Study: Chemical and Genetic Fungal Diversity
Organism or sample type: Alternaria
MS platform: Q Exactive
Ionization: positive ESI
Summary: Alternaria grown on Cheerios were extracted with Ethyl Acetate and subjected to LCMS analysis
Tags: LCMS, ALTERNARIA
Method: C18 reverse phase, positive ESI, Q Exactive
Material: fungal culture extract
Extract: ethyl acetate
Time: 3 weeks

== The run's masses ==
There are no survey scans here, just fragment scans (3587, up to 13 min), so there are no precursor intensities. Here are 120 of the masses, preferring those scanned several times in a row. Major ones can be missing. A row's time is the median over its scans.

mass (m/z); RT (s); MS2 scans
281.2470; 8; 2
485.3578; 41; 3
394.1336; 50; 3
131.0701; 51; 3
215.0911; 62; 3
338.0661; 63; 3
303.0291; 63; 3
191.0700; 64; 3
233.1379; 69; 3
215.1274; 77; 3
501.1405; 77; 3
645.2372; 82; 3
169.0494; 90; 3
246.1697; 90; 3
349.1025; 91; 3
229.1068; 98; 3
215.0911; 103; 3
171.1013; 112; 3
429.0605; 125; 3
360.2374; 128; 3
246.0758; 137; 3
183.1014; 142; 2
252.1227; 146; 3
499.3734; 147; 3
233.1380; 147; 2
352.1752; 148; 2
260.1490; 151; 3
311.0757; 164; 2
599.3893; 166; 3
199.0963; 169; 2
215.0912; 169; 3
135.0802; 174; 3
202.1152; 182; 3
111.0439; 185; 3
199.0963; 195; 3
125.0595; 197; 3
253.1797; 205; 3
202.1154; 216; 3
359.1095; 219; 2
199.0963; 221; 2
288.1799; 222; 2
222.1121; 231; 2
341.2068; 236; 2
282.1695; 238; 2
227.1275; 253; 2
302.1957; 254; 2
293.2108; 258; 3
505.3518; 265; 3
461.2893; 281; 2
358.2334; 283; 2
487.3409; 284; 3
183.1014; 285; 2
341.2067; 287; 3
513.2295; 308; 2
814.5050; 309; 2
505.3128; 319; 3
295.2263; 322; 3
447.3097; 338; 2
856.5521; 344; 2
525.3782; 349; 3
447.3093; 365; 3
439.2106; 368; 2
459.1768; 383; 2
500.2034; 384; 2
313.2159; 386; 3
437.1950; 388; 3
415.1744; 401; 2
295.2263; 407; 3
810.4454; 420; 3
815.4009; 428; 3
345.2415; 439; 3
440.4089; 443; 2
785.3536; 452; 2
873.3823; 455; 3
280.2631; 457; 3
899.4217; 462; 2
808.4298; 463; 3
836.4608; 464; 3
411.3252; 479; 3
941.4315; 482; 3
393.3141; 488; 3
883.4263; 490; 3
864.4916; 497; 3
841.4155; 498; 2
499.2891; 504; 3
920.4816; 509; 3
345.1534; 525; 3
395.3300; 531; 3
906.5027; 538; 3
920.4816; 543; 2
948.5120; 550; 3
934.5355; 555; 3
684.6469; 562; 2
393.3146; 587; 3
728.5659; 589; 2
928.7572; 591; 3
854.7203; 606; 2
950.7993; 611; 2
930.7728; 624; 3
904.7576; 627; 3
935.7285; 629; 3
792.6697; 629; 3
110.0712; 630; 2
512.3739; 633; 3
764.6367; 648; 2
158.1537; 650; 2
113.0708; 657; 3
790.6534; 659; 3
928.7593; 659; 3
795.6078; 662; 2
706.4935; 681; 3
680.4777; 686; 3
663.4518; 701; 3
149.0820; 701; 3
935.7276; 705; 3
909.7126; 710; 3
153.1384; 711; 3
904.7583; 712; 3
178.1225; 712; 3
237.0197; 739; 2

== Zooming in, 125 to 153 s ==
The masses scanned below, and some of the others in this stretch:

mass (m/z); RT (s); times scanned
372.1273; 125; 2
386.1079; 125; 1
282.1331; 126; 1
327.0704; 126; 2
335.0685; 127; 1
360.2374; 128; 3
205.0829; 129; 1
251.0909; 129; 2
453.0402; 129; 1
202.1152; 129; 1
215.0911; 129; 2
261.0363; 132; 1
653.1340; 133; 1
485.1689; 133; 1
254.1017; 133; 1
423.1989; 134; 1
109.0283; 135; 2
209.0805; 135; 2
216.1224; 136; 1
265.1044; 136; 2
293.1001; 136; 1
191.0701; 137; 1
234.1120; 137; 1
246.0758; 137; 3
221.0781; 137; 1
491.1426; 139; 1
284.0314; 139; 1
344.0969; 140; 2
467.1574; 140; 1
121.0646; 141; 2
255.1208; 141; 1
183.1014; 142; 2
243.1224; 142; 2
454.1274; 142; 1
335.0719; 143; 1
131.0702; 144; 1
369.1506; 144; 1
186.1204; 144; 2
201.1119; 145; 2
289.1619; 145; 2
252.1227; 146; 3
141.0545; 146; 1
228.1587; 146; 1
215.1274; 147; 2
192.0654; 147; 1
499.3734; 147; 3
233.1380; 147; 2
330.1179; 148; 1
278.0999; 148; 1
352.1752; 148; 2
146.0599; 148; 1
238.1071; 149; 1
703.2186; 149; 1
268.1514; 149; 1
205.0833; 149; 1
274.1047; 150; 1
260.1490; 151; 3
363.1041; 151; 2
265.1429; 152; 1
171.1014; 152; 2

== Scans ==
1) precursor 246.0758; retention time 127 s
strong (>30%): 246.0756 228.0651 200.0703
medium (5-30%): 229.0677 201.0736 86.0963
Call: Ion C13H12NO4+, likely [M+H]+ of C13H11NO4; structure open. Confidence 0.76.
Peaks:
- 246.0756 = precursor
- 228.0651 = C13H10NO3+ (loss of H2O)
- 200.0703 = C12H10NO2+ (loss of CH2O2)

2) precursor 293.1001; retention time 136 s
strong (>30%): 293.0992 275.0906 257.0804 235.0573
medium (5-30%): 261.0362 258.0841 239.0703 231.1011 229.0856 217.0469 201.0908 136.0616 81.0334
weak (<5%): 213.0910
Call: Mass differences fit H2O to 275.0906. Low-mass fragments fit 136.0616 C5H6N5+, 81.0334 C5H5O+.

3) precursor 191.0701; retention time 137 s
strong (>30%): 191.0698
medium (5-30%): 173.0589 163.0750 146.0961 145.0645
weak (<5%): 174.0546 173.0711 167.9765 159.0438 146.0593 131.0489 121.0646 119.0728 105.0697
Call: The ion is C11H11O3+. Possibly formed in the source. Confidence 0.98.
Peaks:
- 191.0698 = precursor
- 173.0589 = C11H9O2+ (loss of H2O)
- 163.0750 = C10H11O2+ (loss of CO)
- 159.0438 = C10H7O2+ (loss of CH4O)
- 145.0645 = C10H9O+ (loss of CH2O2)
- 131.0489 = C9H7O+ (loss of C2H4O2)
- 121.0646 = C8H9O+ (loss of C3H2O2)
- 105.0697 = C8H9+ (loss of C3H2O3)

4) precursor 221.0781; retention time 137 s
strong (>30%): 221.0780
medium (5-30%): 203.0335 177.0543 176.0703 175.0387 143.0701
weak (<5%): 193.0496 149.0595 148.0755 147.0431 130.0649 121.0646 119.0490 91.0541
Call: The ion is C10H14NaO4+. A better scan would help confirm this.

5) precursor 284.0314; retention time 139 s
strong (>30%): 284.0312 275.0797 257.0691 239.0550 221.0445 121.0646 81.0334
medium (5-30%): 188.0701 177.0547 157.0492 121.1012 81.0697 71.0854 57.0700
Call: Comes out with scan 1, and together they fit one molecule, C13H11NO4, as [M+H]+ there and [M+K]+ here. Without that clue: Low-mass fragments fit 157.0492 C7H9O4+, 121.0646 C8H9O+, 81.0697 C6H9+, 81.0334 C5H5O+, 71.0854 C5H11+, 57.0700 C4H9+.

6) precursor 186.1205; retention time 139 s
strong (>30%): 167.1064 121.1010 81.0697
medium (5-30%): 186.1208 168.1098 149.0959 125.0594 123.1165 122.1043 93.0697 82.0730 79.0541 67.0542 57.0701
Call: Ion C10H17O3+, likely [M+H]+ of C10H16O3; structure open. The selected precursor is its M+1 isotope peak. Confidence 0.88.

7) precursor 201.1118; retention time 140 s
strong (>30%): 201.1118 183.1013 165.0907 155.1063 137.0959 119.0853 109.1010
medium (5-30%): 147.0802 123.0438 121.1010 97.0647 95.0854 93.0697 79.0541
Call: The ion is C10H17O4+. Confidence 1.00.
Peaks:
- 201.1118 = precursor
- 183.1013 = C10H15O3+ (loss of H2O)
- 165.0907 = C10H13O2+ (loss of 2 H2O)
- 155.1063 = C9H15O2+ (loss of CH2O2)
- 147.0802 = C10H11O+ (loss of 3 H2O)
- 137.0959 = C9H13O+ (loss of CH2O2 + H2O)
- 123.0438 = C7H7O2+
- 119.0853 = C9H11+
- 109.1010 = C8H13+ (loss of C2H4O4)
- 97.0647 = C6H9O+
- 95.0854 = C7H11+
- 93.0697 = C7H9+
- 79.0541 = C6H7+

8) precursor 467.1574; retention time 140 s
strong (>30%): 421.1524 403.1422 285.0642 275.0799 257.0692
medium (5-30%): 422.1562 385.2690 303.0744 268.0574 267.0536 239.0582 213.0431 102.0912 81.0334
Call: Mass differences fit CH2O2 to 421.1524, CH2O2 + H2O to 403.1422. Low-mass fragments fit 102.0912 C5H12NO+, 81.0334 C5H5O+.

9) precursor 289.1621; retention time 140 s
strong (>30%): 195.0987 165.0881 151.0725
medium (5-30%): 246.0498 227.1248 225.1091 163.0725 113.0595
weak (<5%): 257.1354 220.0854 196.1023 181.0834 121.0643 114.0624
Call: Ion C10H21N6O4+, likely [M+H]+ of C10H20N6O4; structure open. Confidence 0.92. Class: Organooxygen compounds.
Peaks:
- 227.1248 = C8H15N6O2+ (loss of C2H6O2)
- 225.1091 = C8H13N6O2+
- 195.0987 = C7H11N6O+
- 113.0595 = C6H9O2+
Chance of each structure for C10H20N6O4 [M+H]+:
- COCN(CO)c1nc(N)nc(N(COC)COC)n1: 0.50
- COCNc1nc(NCOC)nc(N(CO)COC)n1: 0.13
- not listed: 0.37

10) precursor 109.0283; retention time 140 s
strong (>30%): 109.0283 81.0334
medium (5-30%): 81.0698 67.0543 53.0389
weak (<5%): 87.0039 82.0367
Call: The ion is C6H5O2+. Confidence 1.00.
Peaks:
- 109.0283 = precursor
- 81.0334 = C5H5O+ (loss of CO)
- 53.0389 = C4H5+ (loss of C2O2)
Chance of each structure:
- 1,4-benzoquinone, O=C1C=CC(=O)C=C1 as [M+H]+: 0.27
- 5-Hydroxymethyl-2-furancarboxaldehyde, O=Cc1ccc(CO)o1 as [M+H-H2O]+: 0.10
- 1,2-Benzoquinone, O=C1C=CC=CC1=O as [M+H]+: 0.06
- not listed: 0.57

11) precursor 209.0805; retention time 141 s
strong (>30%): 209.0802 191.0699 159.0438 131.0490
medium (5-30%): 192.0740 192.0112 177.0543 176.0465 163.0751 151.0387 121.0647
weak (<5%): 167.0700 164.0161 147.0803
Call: Ion C11H13O4+, likely [M+H]+ of C11H12O4; structure open. Confidence 0.97.
Peaks:
- 209.0802 = precursor
- 191.0699 = C11H11O3+ (loss of H2O)
- 177.0543 = C10H9O3+ (loss of CH4O)
- 167.0700 = C9H11O3+ (loss of C2H2O)
- 163.0751 = C10H11O2+ (loss of CH2O2)
- 159.0438 = C10H7O2+
- 151.0387 = C8H7O3+ (loss of C3H6O)
- 131.0490 = C9H7O+ (loss of C2H6O3)
- 121.0647 = C8H9O+ (loss of C3H4O3)

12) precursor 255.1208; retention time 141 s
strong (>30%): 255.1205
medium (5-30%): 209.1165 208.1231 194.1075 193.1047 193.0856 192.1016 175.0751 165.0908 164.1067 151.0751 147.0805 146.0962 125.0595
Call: Mass differences fit CH2O2 to 209.1165. Low-mass fragments fit 165.0908 C10H13O2+, 164.1067 C10H14NO+, 151.0751 C9H11O2+, 146.0962 C10H12N+, 125.0595 C7H9O2+.

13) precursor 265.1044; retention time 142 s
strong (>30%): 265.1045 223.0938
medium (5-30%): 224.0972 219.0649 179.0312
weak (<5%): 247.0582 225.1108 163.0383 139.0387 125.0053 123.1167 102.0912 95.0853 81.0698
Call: Ion formula probably C12H18NaO5+. The call may need more than this one scan. Confidence 0.62.
Peaks:
- 265.1045 = precursor
- 225.1108 = C12H17O4+ (loss of HNaO)
- 223.0938 = C10H16NaO4+ (loss of C2H2O)
- 179.0312 = C7H8NaO4+ (loss of C5H10O)
- 139.0387 = C7H7O3+
- 123.1167 = C9H15+

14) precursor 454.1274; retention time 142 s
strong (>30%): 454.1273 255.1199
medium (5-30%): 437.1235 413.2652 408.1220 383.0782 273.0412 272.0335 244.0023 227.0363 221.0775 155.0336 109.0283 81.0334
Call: Reads as iron adduct ion (FeC18H28N3O7+). A better scan would help confirm this. Confidence 0.74.

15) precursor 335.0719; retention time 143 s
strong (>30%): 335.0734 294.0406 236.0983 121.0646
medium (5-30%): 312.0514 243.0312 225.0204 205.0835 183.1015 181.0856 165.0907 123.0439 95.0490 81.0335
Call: Low-mass fragments fit 123.0439 C7H7O2+, 121.0646 C8H9O+, 95.0490 C6H7O+, 81.0335 C5H5O+.

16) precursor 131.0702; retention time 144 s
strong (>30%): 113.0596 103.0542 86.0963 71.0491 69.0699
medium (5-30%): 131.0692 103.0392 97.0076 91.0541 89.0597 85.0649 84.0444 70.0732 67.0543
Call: Mass differences fit H2O to 113.0596, C2H2O to 89.0597, C2H4O2 to 71.0491. Low-mass fragments fit 113.0596 C6H9O2+, 103.0392 C4H7O3+, 89.0597 C4H9O2+, 85.0649 C5H9O+, 84.0444 C4H6NO+, 71.0491 C4H7O+, 69.0699 C5H9+, 67.0543 C5H7+.

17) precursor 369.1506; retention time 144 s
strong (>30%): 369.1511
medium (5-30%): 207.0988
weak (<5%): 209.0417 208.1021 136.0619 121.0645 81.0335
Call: Ion formula probably C16H26NaO8+. A better scan would help confirm this. Confidence 0.78.
Peaks:
- 369.1511 = precursor
- 209.0417 = C8H10NaO5+
- 207.0988 = C10H16NaO3+
- 121.0645 = C8H9O+
- 81.0335 = C5H5O+

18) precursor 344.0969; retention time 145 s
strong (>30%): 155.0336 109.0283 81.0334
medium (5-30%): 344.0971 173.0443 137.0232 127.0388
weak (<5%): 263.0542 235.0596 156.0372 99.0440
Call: The ion is C14H18NO9+. Confidence 0.98.
Peaks:
- 344.0971 = precursor
- 173.0443 = C7H9O5+
- 155.0336 = C7H7O4+
- 137.0232 = C7H5O3+
- 127.0388 = C6H7O3+
- 109.0283 = C6H5O2+
- 81.0334 = C5H5O+

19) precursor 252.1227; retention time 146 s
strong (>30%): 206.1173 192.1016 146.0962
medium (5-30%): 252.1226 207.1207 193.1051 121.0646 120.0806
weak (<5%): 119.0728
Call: Ion C13H18NO4+, likely [M+H]+ of C13H17NO4; structure open. Confidence 0.98.
Peaks:
- 252.1226 = precursor
- 206.1173 = C12H16NO2+ (loss of CH2O2)
- 192.1016 = C11H14NO2+ (loss of C2H4O2)
- 146.0962 = C10H12N+
- 121.0646 = C8H9O+
- 120.0806 = C8H10N+
Chance of each structure for C13H17NO4 [M+H]+:
- COC(=O)C(C)NC(Cc1ccccc1)C(=O)O (in silico): 0.10
- 1-methyl hydrogen 3-phenyl-2(s),2'(s)-iminodipropionate, COC(=O)C(Cc1ccccc1)NC(C)C(=O)O: 0.08
- CC(CC(=O)O)NC(Cc1ccccc1)C(=O)O (in silico): 0.04
- not listed: 0.78

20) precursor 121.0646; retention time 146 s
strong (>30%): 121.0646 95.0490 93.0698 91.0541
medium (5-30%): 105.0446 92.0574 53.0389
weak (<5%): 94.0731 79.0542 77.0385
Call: The ion is C8H9O+. Confidence 1.00.
Peaks:
- 121.0646 = precursor
- 95.0490 = C6H7O+ (loss of C2H2)
- 93.0698 = C7H9+ (loss of CO)
- 91.0541 = C7H7+ (loss of CH2O)
- 79.0542 = C6H7+ (loss of C2H2O)
- 77.0385 = C6H5+ (loss of C2H4O)
- 53.0389 = C4H5+ (loss of C4H4O)

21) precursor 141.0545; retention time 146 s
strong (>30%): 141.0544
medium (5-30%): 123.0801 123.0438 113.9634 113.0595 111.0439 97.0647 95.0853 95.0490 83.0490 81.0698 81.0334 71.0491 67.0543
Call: The ion is C7H9O3+. Confidence 1.00.
Peaks:
- 141.0544 = precursor
- 123.0438 = C7H7O2+ (loss of H2O)
- 113.0595 = C6H9O2+ (loss of CO)
- 111.0439 = C6H7O2+ (loss of CH2O)
- 97.0647 = C6H9O+ (loss of CO2)
- 95.0490 = C6H7O+ (loss of CH2O2)
- 83.0490 = C5H7O+ (loss of C2H2O2)
- 81.0334 = C5H5O+ (loss of C2H4O2)
- 71.0491 = C4H7O+ (loss of C3H2O2)
- 67.0543 = C5H7+ (loss of C2H2O3)

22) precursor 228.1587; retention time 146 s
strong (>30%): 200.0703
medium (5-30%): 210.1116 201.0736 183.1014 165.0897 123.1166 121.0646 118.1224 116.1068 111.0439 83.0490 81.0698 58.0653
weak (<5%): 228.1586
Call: The ion is C12H22NO3+.

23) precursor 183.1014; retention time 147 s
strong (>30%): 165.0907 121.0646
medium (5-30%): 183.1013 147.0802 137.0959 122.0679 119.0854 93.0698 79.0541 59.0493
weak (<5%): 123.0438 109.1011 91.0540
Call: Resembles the [M+H]+ spectrum of 3-phenyllactic acid (O=C(O)C(O)Cc1ccccc1, m/z 167.0703); the precursor differs by +CH4. (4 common, 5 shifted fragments) Likely C10H14O3, observed as [M+H]+. The formula is firmer than the structure.
Peaks:
- 183.1013 = precursor
- 165.0907 = C10H13O2+ (loss of H2O)
- 147.0802 = C10H11O+ (loss of 2 H2O)
- 137.0959 = C9H13O+ (loss of CH2O2)
- 121.0646 = C8H9O+ (loss of C2H6O2)
- 119.0854 = C9H11+ (loss of CH2O2 + H2O)
- 109.1011 = C8H13+ (loss of C2H2O3)
- 93.0698 = C7H9+ (loss of C3H6O3)
- 91.0540 = C7H7+ (loss of C3H8O3)
- 79.0541 = C6H7+
- 59.0493 = C3H7O+

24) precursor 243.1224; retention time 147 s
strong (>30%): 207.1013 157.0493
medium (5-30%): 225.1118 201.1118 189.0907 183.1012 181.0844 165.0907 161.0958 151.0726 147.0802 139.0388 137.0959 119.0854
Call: The ion is C12H19O5+. Confidence 1.00.
Peaks:
- 225.1118 = C12H17O4+ (loss of H2O)
- 207.1013 = C12H15O3+ (loss of 2 H2O)
- 201.1118 = C10H17O4+ (loss of C2H2O)
- 189.0907 = C12H13O2+ (loss of 3 H2O)
- 183.1012 = C10H15O3+ (loss of C2H4O2)
- 165.0907 = C10H13O2+ (loss of C2H6O3)
- 161.0958 = C11H13O+
- 157.0493 = C7H9O4+ (loss of C5H10O)
- 147.0802 = C10H11O+
- 139.0388 = C7H7O3+
- 137.0959 = C9H13O+
- 119.0854 = C9H11+

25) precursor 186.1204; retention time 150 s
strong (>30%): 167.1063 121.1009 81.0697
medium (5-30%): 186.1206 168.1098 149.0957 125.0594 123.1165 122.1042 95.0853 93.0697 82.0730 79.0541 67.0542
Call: Ion C10H17O3+, likely [M+H]+ of C10H16O3; structure open. The selected precursor is its M+1 isotope peak. Confidence 0.88.

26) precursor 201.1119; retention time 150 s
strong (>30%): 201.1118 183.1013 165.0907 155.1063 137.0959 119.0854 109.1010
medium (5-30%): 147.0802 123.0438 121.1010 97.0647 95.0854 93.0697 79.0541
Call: The ion is C10H17O4+. Confidence 1.00.
Peaks:
- 201.1118 = precursor
- 183.1013 = C10H15O3+ (loss of H2O)
- 165.0907 = C10H13O2+ (loss of 2 H2O)
- 155.1063 = C9H15O2+ (loss of CH2O2)
- 147.0802 = C10H11O+ (loss of 3 H2O)
- 137.0959 = C9H13O+ (loss of CH2O2 + H2O)
- 123.0438 = C7H7O2+
- 119.0854 = C9H11+
- 109.1010 = C8H13+ (loss of C2H4O4)
- 97.0647 = C6H9O+
- 95.0854 = C7H11+
- 93.0697 = C7H9+
- 79.0541 = C6H7+

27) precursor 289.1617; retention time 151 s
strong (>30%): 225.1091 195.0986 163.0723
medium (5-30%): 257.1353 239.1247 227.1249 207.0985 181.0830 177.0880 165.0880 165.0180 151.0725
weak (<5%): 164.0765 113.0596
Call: Ion formula probably C10H21N6O4+.

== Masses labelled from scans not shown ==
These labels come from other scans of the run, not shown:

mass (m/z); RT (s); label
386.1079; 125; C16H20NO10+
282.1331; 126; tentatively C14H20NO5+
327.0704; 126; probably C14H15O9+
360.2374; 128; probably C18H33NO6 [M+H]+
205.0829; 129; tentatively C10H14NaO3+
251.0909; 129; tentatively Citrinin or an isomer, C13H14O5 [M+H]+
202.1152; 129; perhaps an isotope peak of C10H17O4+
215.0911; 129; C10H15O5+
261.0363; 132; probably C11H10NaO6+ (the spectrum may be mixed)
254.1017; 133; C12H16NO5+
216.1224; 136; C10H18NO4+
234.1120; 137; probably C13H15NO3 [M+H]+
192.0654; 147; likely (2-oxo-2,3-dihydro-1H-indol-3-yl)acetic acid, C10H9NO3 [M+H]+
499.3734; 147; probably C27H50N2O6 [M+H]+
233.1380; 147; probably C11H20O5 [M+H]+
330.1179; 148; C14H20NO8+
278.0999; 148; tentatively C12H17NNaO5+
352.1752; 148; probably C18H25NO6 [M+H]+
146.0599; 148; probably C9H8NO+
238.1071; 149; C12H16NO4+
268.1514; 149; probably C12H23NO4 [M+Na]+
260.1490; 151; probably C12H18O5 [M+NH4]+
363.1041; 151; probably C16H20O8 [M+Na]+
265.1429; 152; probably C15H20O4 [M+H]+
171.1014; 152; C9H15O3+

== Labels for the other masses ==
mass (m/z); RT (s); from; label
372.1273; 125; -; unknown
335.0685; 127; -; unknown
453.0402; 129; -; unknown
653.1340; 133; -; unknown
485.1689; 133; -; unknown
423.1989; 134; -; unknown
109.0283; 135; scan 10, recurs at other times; C6H5O2+ (perhaps background, or a peak's tail)
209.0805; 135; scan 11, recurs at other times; probably C11H12O4 [M+H]+ (perhaps background, or a peak's tail)
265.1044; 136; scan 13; tentatively C12H18NaO5+
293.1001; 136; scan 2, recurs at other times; unknown (perhaps background, or a peak's tail)
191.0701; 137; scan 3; C11H11O3+
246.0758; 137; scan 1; probably C13H11NO4 [M+H]+
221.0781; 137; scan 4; probably C10H14NaO4+
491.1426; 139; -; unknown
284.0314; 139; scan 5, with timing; probably [M+K]+ of the molecule that gives 246.0758 (C13H11NO4)
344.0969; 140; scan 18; C14H18NO9+
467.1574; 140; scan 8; unknown
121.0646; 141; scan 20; C8H9O+
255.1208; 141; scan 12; unknown
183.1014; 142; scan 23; probably C10H14O3 [M+H]+
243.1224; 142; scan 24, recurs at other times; C12H19O5+ (perhaps background, or a peak's tail)
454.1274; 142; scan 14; probably an iron adduct ion
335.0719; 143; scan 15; unknown
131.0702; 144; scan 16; unknown
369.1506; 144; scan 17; tentatively C16H26NaO8+
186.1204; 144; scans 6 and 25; perhaps an isotope peak of C10H17O3+
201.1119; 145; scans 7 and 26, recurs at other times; C10H17O4+ (perhaps background, or a peak's tail)
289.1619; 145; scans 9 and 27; probably C10H20N6O4 [M+H]+
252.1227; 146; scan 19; probably C13H17NO4 [M+H]+
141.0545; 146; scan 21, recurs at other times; C7H9O3+ (perhaps background, or a peak's tail)
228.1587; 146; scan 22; probably C12H22NO3+
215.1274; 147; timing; probably [M+H-H2O]+ of the molecule that gives 233.1380 (C11H20O5)
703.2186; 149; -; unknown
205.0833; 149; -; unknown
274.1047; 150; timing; probably [M+Na]+ of the molecule that gives 252.1227 (C13H17NO4)

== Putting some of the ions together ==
- At 137 s, 2 masses probably come from one molecule, C13H11NO4: 246.0758 [M+H]+ and 284.0314 [M+K]+.
- At 146 s, 2 masses probably come from one molecule, C13H17NO4: 252.1227 [M+H]+ and 274.1047 [M+Na]+.
- At 147 s, 2 masses probably come from one molecule, C11H20O5: 233.1380 [M+H]+ and 215.1274 [M+H-H2O]+.